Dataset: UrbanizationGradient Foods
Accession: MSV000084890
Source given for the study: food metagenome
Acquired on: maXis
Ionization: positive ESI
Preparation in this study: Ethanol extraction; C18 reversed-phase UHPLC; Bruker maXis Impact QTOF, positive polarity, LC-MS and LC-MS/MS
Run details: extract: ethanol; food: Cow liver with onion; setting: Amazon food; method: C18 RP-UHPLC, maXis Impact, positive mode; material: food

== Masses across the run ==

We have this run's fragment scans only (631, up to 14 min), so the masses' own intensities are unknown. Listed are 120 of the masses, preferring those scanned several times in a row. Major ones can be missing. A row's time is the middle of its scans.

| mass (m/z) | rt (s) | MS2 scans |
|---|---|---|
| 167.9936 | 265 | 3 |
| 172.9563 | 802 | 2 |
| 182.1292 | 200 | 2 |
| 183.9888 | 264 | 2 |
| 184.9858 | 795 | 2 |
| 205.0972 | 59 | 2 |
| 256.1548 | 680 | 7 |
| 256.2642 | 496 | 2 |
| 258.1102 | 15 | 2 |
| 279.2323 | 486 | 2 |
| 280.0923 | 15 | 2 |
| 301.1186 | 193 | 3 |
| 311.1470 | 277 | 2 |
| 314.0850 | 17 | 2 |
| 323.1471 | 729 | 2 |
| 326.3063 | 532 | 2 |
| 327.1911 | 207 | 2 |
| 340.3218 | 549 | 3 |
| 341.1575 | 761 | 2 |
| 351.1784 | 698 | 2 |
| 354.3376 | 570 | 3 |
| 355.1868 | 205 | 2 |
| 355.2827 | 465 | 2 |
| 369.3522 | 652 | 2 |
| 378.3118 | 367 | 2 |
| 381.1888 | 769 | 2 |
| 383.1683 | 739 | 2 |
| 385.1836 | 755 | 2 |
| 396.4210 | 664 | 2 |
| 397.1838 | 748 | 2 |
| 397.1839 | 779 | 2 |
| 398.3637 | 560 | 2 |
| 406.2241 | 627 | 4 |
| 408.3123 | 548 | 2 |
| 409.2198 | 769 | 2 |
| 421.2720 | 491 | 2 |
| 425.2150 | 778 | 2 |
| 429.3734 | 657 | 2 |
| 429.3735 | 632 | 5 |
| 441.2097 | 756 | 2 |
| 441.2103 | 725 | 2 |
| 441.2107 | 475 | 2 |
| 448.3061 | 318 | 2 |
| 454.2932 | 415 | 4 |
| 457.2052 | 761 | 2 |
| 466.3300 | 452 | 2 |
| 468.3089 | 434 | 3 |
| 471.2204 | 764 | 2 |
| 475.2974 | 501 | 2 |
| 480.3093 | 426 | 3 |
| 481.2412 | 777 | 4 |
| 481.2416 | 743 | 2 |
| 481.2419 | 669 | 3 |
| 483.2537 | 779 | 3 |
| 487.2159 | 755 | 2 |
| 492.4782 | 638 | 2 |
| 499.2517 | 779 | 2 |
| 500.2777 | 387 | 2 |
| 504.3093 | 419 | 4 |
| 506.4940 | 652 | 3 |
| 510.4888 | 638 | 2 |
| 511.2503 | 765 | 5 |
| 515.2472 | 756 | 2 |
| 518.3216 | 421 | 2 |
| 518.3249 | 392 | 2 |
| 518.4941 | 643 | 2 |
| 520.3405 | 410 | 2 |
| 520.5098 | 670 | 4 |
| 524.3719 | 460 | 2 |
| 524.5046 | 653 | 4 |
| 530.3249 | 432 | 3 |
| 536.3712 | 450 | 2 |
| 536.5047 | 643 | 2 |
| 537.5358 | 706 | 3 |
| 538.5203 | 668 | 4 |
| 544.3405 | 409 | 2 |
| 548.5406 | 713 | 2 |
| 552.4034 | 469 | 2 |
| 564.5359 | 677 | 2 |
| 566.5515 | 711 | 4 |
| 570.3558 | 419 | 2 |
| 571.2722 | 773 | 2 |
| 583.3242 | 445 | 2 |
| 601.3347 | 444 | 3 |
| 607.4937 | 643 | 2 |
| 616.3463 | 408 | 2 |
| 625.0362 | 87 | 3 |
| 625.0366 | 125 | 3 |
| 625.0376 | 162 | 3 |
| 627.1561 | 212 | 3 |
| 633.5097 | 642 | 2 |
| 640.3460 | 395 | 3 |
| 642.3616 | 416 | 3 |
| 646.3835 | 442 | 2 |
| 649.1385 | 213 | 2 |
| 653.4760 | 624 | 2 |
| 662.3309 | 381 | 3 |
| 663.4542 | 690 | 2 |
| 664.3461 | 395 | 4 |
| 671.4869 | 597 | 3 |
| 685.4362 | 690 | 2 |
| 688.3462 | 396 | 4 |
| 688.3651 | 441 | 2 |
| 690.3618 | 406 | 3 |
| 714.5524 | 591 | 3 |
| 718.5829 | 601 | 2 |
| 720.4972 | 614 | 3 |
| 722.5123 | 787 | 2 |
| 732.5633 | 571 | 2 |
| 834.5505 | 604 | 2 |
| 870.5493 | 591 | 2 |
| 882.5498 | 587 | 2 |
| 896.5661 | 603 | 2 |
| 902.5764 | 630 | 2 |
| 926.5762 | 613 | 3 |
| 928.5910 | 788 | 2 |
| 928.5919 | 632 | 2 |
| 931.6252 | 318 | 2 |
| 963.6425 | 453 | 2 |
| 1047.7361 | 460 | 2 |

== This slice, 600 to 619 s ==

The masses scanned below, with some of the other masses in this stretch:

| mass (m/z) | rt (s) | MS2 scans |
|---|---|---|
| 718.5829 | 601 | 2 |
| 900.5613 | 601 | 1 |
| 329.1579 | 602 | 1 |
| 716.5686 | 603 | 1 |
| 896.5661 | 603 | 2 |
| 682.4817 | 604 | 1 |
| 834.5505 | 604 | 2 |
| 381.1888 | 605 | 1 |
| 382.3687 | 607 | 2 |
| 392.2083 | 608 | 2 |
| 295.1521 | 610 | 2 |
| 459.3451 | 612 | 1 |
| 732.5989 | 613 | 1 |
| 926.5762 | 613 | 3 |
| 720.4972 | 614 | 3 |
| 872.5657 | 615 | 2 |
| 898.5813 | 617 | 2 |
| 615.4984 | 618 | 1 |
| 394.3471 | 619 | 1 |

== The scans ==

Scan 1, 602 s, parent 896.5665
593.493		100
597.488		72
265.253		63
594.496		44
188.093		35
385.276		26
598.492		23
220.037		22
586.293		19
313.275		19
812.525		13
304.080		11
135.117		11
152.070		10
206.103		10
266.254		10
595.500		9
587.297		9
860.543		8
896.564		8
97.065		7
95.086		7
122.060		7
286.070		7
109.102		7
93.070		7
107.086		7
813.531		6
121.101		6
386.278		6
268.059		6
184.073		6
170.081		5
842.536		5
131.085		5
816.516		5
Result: Fragments with one fitting formula: 152.070 C8H10NO2+, 135.117 C10H15+, 131.085 C10H11+, 122.060 C7H8NO+, 121.101 C9H13+, 109.102 C8H13+, 107.086 C8H11+, 97.065 C6H9O+, 95.086 C7H11+, 93.070 C7H9+.

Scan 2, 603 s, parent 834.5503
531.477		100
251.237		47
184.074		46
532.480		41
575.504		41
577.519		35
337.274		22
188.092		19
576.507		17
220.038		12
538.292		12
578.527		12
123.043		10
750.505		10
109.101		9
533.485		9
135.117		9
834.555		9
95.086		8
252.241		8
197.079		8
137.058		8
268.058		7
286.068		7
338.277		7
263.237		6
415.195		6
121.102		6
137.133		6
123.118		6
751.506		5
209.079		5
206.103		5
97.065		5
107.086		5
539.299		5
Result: Fragments with one fitting formula: 137.133 C10H17+, 135.117 C10H15+, 109.101 C8H13+, 95.086 C7H11+.

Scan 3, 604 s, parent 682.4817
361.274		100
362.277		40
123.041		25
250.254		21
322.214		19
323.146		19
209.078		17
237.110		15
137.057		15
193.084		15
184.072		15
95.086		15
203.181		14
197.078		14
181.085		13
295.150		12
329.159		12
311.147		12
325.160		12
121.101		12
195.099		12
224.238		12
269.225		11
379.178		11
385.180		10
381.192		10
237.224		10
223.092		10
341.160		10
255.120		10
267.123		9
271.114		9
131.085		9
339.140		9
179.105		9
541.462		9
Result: Unknown.

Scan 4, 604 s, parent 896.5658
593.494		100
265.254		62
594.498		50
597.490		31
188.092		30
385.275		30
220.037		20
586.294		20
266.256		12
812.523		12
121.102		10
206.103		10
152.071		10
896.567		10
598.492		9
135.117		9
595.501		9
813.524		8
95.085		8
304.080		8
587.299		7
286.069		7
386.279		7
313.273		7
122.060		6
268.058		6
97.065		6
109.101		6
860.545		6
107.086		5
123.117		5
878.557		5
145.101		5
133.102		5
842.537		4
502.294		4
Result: Fragments with one fitting formula: 152.071 C8H10NO2+, 135.117 C10H15+, 123.117 C9H15+, 122.060 C7H8NO+, 121.102 C9H13+, 109.101 C8H13+, 107.086 C8H11+, 95.085 C7H11+.

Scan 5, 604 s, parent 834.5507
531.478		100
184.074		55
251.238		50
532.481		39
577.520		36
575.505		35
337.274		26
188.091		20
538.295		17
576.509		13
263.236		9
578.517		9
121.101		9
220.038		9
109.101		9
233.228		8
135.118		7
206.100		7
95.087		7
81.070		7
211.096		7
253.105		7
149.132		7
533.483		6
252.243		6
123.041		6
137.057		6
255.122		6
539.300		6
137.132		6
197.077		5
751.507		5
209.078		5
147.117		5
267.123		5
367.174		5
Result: Fragments with one fitting formula: 149.132 C11H17+, 147.117 C11H15+, 137.132 C10H17+, 135.118 C10H15+, 121.101 C9H13+, 109.101 C8H13+, 81.070 C6H9+.

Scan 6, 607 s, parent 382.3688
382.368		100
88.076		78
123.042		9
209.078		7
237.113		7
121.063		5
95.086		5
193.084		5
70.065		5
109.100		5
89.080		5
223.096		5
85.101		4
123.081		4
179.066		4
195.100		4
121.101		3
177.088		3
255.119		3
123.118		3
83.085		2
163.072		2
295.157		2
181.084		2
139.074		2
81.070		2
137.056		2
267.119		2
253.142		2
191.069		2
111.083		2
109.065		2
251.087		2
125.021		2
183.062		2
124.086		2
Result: The ion is C24H48NO2+. This scan alone may not settle the call.
Fragment ions: m/z 382.368 C24H48NO2+ (precursor) | m/z 123.081 C8H11O+ | m/z 121.101 C9H13+ | m/z 95.086 C7H11+ | m/z 88.076 C4H10NO+ | m/z 85.101 C6H13+ | m/z 70.065 C4H8N+
Ranked candidates for C24H47NO2 [M+H]+: 0.12 1-morpholin-4-ylicosan-1-one, CCCCCCCCCCCCCCCCCCCC(=O)N1CCOCC1 | 0.09 3,7,11,15-tetramethyl-1-morpholin-4-ylhexadecan-1-one, CC(C)CCCC(C)CCCC(C)CCCC(C)CC(=O)N1CCOCC1 | 0.79 none of these

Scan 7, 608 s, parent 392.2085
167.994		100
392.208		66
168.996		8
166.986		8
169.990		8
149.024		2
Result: C22H34NOS2+; most likely C22H33NOS2 as [M+H]+. No structure assigned.
Fragment ions: m/z 392.208 C22H34NOS2+ (precursor) | m/z 167.994 C7H6NS2+
Ranked candidates for C22H33NOS2 [M+H]+: 0.14 CCCCCCCCCCCCCCC(=O)Sc1nc2ccccc2s1 (in silico) | 0.86 none of these

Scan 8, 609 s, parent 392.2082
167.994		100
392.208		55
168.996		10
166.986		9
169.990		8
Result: C22H34NOS2+; most likely C22H33NOS2 as [M+H]+. No structure assigned.
Fragment ions: m/z 392.208 C22H34NOS2+ (precursor) | m/z 167.994 C7H6NS2+
Ranked candidates for C22H33NOS2 [M+H]+: 0.14 CCCCCCCCCCCCCCC(=O)Sc1nc2ccccc2s1 (in silico) | 0.86 none of these

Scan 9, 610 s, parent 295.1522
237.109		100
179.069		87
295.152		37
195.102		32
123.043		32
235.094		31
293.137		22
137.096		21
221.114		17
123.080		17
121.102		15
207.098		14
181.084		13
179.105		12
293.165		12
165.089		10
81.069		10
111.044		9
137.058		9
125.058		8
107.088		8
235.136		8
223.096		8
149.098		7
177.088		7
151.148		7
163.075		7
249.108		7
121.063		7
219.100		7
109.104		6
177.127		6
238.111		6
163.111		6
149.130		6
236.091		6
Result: Ion formula probably C12H19N6O3+. This spectrum alone may not be enough to confirm it.
Fragment ions: m/z 295.152 C12H19N6O3+ (precursor) | m/z 237.109 C9H13N6O2+ (loss of C3H6O) | m/z 235.094 C9H11N6O2+ (loss of C3H8O) | m/z 181.084 C6H9N6O+ | m/z 179.069 C6H7N6O+ | m/z 177.088 C7H9N6+ | m/z 165.089 C6H9N6+ | m/z 111.044 C6H7O2+ | m/z 81.069 C6H9+
Ranked candidates for C12H18N6O3 [M+H]+: 0.52 Puromycin aminonucleoside, CN(C)c1ncnc2c1ncn2C1OC(CO)C(N)C1O | 0.03 CN(C)c1ncnc2c1ncn2C1OC(CO)C(O)C1N | 0.45 none of these

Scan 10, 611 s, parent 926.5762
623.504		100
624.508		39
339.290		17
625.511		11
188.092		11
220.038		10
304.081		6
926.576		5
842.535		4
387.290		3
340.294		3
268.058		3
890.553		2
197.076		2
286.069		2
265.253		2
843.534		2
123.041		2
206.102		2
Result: [M+H]+ of C49H84NO13P; a weak lead is CCC=CCC=CCC=CCC=CCC=CCC=CCCC(=O)OC(COC(=O)CCCCCCCCCCCCCCC)COP(=O)(O)OCCNCC1(O)OCC(O)C(O)C1O or something close to it.
Fragment ions: m/z 926.576 C49H85NO13P+ (precursor) | m/z 842.535 C48H77NO9P+ | m/z 339.290 C21H39O3+ | m/z 304.081 C8H19NO9P+ | m/z 220.038 C7H11NO5P+ | m/z 188.092 C8H14NO4+

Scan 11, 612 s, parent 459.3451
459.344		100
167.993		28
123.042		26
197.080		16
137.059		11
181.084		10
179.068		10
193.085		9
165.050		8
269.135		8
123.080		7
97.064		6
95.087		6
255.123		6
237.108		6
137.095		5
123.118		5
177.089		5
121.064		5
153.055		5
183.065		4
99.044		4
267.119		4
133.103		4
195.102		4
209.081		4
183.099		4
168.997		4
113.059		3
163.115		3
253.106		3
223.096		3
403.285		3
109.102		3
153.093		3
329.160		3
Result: Fragments with one fitting formula: 153.055 C8H9O3+, 109.102 C8H13+, 99.044 C5H7O2+.

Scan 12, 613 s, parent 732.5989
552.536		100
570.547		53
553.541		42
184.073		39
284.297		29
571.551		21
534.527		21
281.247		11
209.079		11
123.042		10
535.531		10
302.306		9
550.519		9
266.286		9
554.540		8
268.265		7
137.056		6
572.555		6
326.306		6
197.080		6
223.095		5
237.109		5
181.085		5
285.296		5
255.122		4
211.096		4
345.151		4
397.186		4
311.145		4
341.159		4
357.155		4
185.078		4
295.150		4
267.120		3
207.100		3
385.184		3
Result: Neutral losses: C6H10O5 to 570.547, C6H12O6 to 552.536.

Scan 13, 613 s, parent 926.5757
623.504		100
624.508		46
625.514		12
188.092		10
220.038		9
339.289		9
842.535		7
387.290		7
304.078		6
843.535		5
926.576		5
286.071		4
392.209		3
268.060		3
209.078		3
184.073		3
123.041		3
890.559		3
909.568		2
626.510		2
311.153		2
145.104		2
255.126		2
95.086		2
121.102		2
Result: C49H85NO13P+; most likely C49H84NO13P as [M+H]+. No structure assigned.
Fragment ions: m/z 842.535 C48H77NO9P+ | m/z 387.290 C25H39O3+ | m/z 339.289 C21H39O3+ | m/z 220.038 C7H11NO5P+ | m/z 188.092 C8H14NO4+
Ranked candidates for C49H84NO13P [M+H]+: 0.47 CCC=CCC=CCC=CCC=CCC=CCC=CCCC(=O)OC(COC(=O)CCCCCCCCCCCCCCC)COP(=O)(O)OCCNCC1(O)OCC(O)C(O)C1O | 0.53 none of these

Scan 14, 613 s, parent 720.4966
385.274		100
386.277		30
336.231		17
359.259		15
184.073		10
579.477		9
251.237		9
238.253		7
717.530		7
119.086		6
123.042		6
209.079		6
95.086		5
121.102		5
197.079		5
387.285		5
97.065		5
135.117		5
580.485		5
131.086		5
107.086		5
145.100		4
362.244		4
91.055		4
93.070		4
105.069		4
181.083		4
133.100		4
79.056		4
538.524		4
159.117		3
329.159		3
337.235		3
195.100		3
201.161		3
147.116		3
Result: The ion is C41H71NO7P+. Likely class: Glycerophospholipids.
Fragment ions: m/z 580.485 C35H67NO3P+ | m/z 579.477 C39H63O3+ | m/z 385.274 C25H37O3+ | m/z 359.259 C23H35O3+ | m/z 336.231 C16H35NO4P+ | m/z 251.237 C17H31O+ | m/z 238.253 C16H32N+ | m/z 184.073 C5H15NO4P+ | m/z 145.100 C11H13+ | m/z 135.117 C10H15+ | m/z 131.086 C10H11+ | m/z 121.102 C9H13+ | m/z 119.086 C9H11+ | m/z 107.086 C8H11+ | m/z 97.065 C6H9O+ | m/z 95.086 C7H11+

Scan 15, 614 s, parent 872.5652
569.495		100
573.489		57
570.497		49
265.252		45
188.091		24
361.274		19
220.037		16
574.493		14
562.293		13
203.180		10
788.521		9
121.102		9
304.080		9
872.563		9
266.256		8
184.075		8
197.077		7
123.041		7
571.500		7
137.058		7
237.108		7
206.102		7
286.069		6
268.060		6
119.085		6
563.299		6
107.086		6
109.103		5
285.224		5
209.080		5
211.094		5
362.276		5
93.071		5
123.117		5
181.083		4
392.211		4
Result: Ion formula probably C46H83NO12P+.
Fragment ions: m/z 872.563 C46H83NO12P+ (precursor) | m/z 573.489 C37H65O4+ | m/z 569.495 C38H65O3+ | m/z 563.299 C27H48O10P+ | m/z 562.293 C27H47O10P+• | m/z 361.274 C23H37O3+ | m/z 304.080 C8H19NO9P+ | m/z 286.069 C8H17NO8P+ | m/z 265.252 C18H33O+ | m/z 220.037 C7H11NO5P+ | m/z 206.102 C8H16NO5+ | m/z 203.180 C15H23+ | m/z 188.091 C8H14NO4+ | m/z 184.075 C12H10NO+ | m/z 123.117 C9H15+ | m/z 121.102 C9H13+ | m/z 119.085 C9H11+ | m/z 107.086 C8H11+ | m/z 93.071 C7H9+

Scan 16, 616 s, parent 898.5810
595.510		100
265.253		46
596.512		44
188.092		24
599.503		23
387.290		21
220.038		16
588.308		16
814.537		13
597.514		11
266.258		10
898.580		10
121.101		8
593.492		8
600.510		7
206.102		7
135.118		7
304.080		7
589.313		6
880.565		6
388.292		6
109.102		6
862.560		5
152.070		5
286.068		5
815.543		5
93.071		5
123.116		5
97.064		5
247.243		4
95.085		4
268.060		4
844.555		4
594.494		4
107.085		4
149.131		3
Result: Ion formula probably C48H85NO12P+.
Fragment ions: m/z 898.580 C48H85NO12P+ (precursor) | m/z 862.560 C48H81NO10P+ (loss of 2 H2O) | m/z 599.503 C39H67O4+ | m/z 595.510 C40H67O3+ | m/z 588.308 C29H49O10P+• | m/z 387.290 C25H39O3+ | m/z 304.080 C8H19NO9P+ | m/z 286.068 C8H17NO8P+ | m/z 265.253 C18H33O+ | m/z 247.243 C18H31+ | m/z 220.038 C7H11NO5P+ | m/z 206.102 C8H16NO5+ | m/z 188.092 C8H14NO4+ | m/z 152.070 C8H10NO2+ | m/z 135.118 C10H15+ | m/z 123.116 C9H15+ | m/z 121.101 C9H13+ | m/z 109.102 C8H13+ | m/z 97.064 C6H9O+ | m/z 95.085 C7H11+ | m/z 93.071 C7H9+

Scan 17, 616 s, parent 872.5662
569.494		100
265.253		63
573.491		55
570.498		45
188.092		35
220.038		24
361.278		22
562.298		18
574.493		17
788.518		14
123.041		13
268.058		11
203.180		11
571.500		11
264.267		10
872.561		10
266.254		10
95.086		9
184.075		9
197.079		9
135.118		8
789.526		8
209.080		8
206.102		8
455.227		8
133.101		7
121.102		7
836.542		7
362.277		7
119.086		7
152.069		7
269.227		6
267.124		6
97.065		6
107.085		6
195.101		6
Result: Ion formula probably C46H83NO12P+.
Fragment ions: m/z 872.561 C46H83NO12P+ (precursor) | m/z 836.542 C46H79NO10P+ (loss of 2 H2O) | m/z 789.526 C42H78O11P+ (loss of C4H5NO) | m/z 573.491 C37H65O4+ | m/z 569.494 C38H65O3+ | m/z 562.298 C23H49NO12P+ | m/z 455.227 C23H35O9+ | m/z 361.278 C26H35N+• | m/z 269.227 C20H29+ | m/z 268.058 C8H15NO7P+ | m/z 267.124 C14H19O5+ | m/z 265.253 C18H33O+ | m/z 206.102 C8H16NO5+ | m/z 203.180 C15H23+ | m/z 188.092 C8H14NO4+ | m/z 133.101 C10H13+ | m/z 121.102 C9H13+ | m/z 119.086 C9H11+ | m/z 107.085 C8H11+ | m/z 97.065 C6H9O+ | m/z 95.086 C7H11+

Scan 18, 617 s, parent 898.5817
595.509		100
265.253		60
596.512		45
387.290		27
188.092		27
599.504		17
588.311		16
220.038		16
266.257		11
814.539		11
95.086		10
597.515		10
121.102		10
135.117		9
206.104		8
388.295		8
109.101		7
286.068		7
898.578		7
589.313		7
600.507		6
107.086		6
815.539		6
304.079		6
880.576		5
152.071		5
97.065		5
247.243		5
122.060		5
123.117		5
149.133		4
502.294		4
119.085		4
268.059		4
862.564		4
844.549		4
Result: Ion formula probably C48H85NO12P+.
Fragment ions: m/z 898.578 C48H85NO12P+ (precursor) | m/z 814.539 C47H77NO8P+ | m/z 599.504 C39H67O4+ | m/z 502.294 C25H45NO7P+ | m/z 387.290 C25H39O3+ | m/z 304.079 C8H19NO9P+ | m/z 286.068 C8H17NO8P+ | m/z 268.059 C8H15NO7P+ | m/z 265.253 C18H33O+ | m/z 247.243 C18H31+ | m/z 220.038 C7H11NO5P+ | m/z 188.092 C8H14NO4+ | m/z 152.071 C8H10NO2+ | m/z 149.133 C11H17+ | m/z 135.117 C10H15+ | m/z 123.117 C9H15+ | m/z 122.060 C7H8NO+ | m/z 121.102 C9H13+ | m/z 119.085 C9H11+ | m/z 109.101 C8H13+ | m/z 107.086 C8H11+ | m/z 97.065 C6H9O+ | m/z 95.086 C7H11+

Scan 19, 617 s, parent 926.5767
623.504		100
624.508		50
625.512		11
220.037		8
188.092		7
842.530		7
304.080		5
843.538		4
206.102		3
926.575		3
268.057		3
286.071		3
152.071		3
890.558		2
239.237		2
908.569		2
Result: [M+H]+ of C49H84NO13P; a weak lead is CCC=CCC=CCC=CCC=CCC=CCC=CCCC(=O)OC(COC(=O)CCCCCCCCCCCCCCC)COP(=O)(O)OCCNCC1(O)OCC(O)C(O)C1O or something close to it. Likely class: Glycerophospholipids.
Fragment ions: m/z 304.080 C8H19NO9P+ | m/z 220.037 C7H11NO5P+ | m/z 188.092 C8H14NO4+

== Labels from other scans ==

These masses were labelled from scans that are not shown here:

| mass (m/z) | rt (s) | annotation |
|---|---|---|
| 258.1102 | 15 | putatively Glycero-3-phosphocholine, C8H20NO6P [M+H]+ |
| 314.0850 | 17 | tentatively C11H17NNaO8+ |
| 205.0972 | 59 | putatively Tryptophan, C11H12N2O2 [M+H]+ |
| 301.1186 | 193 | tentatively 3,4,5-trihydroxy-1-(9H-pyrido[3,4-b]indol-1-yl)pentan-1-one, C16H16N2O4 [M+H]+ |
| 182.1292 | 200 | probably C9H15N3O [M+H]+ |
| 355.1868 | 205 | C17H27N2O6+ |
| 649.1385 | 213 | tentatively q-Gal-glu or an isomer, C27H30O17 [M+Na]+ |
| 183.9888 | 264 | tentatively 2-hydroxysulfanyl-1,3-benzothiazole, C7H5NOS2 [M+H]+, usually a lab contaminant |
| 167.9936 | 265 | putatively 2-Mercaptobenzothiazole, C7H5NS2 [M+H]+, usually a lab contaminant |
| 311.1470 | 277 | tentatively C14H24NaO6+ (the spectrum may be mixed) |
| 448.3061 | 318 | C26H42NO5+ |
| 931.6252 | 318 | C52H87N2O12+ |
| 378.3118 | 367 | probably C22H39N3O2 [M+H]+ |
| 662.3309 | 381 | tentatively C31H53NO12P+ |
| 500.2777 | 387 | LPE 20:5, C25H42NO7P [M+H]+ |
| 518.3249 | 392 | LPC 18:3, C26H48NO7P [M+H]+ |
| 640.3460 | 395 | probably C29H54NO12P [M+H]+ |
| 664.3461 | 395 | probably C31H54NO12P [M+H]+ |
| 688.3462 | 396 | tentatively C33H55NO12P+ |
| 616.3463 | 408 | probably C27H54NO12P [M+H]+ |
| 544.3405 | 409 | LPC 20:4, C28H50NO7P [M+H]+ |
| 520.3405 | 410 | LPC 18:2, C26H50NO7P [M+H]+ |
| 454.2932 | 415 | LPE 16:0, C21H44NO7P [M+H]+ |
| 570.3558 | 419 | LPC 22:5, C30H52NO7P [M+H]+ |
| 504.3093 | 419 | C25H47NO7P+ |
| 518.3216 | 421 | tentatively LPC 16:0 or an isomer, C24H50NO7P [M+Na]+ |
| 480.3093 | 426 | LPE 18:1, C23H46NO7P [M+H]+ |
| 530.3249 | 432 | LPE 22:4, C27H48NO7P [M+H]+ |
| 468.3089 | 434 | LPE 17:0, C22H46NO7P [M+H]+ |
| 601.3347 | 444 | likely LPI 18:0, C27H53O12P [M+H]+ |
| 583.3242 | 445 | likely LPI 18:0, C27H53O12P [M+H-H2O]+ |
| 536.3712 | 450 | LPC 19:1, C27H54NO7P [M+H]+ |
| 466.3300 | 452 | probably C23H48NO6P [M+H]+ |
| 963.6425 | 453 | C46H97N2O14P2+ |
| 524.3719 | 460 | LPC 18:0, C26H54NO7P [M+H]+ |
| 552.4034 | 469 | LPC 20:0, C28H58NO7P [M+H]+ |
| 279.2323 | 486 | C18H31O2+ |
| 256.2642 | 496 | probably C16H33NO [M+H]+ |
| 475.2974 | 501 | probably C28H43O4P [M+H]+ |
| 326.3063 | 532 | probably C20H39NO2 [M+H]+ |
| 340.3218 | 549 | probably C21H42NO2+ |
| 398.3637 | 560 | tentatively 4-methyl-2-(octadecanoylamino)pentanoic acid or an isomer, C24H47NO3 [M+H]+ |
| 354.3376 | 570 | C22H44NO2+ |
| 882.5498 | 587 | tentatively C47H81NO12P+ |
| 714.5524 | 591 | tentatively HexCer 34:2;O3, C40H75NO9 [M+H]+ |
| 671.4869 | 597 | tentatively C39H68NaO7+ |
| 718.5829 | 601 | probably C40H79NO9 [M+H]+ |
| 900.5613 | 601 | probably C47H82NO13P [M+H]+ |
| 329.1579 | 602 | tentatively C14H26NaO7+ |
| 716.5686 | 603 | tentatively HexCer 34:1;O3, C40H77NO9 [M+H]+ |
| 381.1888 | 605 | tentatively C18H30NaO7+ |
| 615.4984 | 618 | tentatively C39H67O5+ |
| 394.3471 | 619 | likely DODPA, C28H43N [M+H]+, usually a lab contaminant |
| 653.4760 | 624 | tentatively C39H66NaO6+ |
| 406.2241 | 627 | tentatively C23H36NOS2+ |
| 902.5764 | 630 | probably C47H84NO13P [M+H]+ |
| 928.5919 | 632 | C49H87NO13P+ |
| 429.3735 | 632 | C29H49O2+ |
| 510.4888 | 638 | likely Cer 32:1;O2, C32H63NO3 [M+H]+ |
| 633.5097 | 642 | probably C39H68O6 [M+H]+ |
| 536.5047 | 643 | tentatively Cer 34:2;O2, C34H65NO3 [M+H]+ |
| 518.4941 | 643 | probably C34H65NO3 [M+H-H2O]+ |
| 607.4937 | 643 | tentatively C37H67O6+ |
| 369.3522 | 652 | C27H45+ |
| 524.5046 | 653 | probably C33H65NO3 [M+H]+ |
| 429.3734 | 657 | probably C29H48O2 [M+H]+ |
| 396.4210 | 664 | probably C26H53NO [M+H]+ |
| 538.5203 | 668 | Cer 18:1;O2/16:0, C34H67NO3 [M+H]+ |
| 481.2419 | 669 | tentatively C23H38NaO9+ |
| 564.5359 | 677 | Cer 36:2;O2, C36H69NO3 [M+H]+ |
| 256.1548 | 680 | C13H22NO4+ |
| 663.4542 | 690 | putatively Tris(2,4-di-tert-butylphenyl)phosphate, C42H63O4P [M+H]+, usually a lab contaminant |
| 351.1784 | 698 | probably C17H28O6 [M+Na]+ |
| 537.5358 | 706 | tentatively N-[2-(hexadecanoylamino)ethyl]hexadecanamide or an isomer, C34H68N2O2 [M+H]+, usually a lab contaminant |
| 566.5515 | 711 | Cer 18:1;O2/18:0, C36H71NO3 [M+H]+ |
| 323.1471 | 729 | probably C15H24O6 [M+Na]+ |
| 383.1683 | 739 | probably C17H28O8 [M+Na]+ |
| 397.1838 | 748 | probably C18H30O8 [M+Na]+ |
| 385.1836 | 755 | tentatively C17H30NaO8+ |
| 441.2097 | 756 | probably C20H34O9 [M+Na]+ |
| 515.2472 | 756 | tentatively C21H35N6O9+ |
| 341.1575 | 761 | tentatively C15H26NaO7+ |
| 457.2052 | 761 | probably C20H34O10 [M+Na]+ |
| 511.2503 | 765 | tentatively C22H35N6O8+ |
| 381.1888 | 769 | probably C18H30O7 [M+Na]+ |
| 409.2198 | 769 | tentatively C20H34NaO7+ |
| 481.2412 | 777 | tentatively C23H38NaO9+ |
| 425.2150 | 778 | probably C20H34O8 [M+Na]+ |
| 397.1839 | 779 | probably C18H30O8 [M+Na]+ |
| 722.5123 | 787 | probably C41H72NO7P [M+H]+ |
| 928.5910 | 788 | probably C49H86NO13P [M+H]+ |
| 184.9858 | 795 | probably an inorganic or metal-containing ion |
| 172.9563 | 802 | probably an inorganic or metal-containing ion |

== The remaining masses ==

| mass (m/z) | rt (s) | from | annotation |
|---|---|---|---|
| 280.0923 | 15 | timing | probably [M+Na]+ of the molecule that gives 258.1102 (putatively Glycero-3-phosphocholine) |
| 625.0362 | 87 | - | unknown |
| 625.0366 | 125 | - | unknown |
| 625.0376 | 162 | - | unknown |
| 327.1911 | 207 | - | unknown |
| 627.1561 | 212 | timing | probably [M+H]+ of the molecule that gives 649.1385 (tentatively q-Gal-glu or an isomer) |
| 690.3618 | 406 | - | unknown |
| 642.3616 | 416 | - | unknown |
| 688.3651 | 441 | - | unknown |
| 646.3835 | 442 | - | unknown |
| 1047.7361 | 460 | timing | probably [2M+H]+ of the molecule that gives 524.3719 (LPC 18:0) |
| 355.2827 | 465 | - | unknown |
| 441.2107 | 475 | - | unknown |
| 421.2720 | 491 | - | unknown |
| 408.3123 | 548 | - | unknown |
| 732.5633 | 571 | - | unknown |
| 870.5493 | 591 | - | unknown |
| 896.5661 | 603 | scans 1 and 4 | unknown |
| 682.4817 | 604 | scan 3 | unknown |
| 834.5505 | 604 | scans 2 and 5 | unknown |
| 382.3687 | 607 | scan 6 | probably C24H48NO2+ |
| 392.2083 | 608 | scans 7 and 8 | probably C22H33NOS2 [M+H]+ |
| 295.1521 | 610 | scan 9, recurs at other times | tentatively C12H19N6O3+ (perhaps background, or a peak's tail) |
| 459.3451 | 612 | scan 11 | unknown |
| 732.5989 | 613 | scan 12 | unknown |
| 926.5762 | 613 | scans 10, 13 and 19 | tentatively CCC=CCC=CCC=CCC=CCC=CCC=CCCC(=O)OC(COC(=O)CCCCCCCCCCCCCCC)COP(=O)(O)OCCNCC1(O)OCC(O)C(O)C1O or an isomer, C49H84NO13P [M+H]+ |
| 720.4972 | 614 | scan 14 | C41H71NO7P+ |
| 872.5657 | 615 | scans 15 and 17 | tentatively C46H83NO12P+ |
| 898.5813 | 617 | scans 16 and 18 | tentatively C48H85NO12P+ |
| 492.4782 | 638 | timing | probably [M+H-H2O]+ of the molecule that gives 510.4888 (likely Cer 32:1;O2) |
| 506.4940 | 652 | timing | probably [M+H-H2O]+ of the molecule that gives 524.5046 (C33H65NO3) |
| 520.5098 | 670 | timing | probably [M+H-H2O]+ of the molecule that gives 538.5203 (Cer 18:1;O2/16:0) |
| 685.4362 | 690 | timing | probably [M+Na]+ of the molecule that gives 663.4542 (putatively Tris(2,4-di-tert-butylphenyl)phosphate), usually a lab contaminant |
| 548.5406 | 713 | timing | probably [M+H-H2O]+ of the molecule that gives 566.5515 (Cer 18:1;O2/18:0) |
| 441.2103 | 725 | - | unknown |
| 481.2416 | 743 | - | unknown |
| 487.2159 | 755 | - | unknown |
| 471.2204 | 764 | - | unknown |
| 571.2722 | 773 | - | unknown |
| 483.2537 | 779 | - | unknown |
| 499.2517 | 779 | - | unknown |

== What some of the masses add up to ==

- At 15 s, 2 masses probably come from one molecule, putatively Glycero-3-phosphocholine (C8H20NO6P): 258.1102 [M+H]+ and 280.0923 [M+Na]+.
- At 213 s, 2 masses probably come from one molecule, tentatively q-Gal-glu or an isomer (C27H30O17): 649.1385 [M+Na]+ and 627.1561 [M+H]+.
- At 460 s, 2 masses probably come from one molecule, LPC 18:0 (C26H54NO7P): 524.3719 [M+H]+ and 1047.7361 [2M+H]+.
- At 638 s, 2 masses probably come from one molecule, likely Cer 32:1;O2 (C32H63NO3): 510.4888 [M+H]+ and 492.4782 [M+H-H2O]+.
- At 653 s, 2 masses probably come from one molecule, C33H65NO3: 524.5046 [M+H]+ and 506.4940 [M+H-H2O]+.
- At 668 s, 2 masses probably come from one molecule, Cer 18:1;O2/16:0 (C34H67NO3): 538.5203 [M+H]+ and 520.5098 [M+H-H2O]+.
- At 690 s, 2 masses probably come from one molecule, putatively Tris(2,4-di-tert-butylphenyl)phosphate (C42H63O4P), usually a lab contaminant: 663.4542 [M+H]+ and 685.4362 [M+Na]+.
- At 711 s, 2 masses probably come from one molecule, Cer 18:1;O2/18:0 (C36H71NO3): 566.5515 [M+H]+ and 548.5406 [M+H-H2O]+.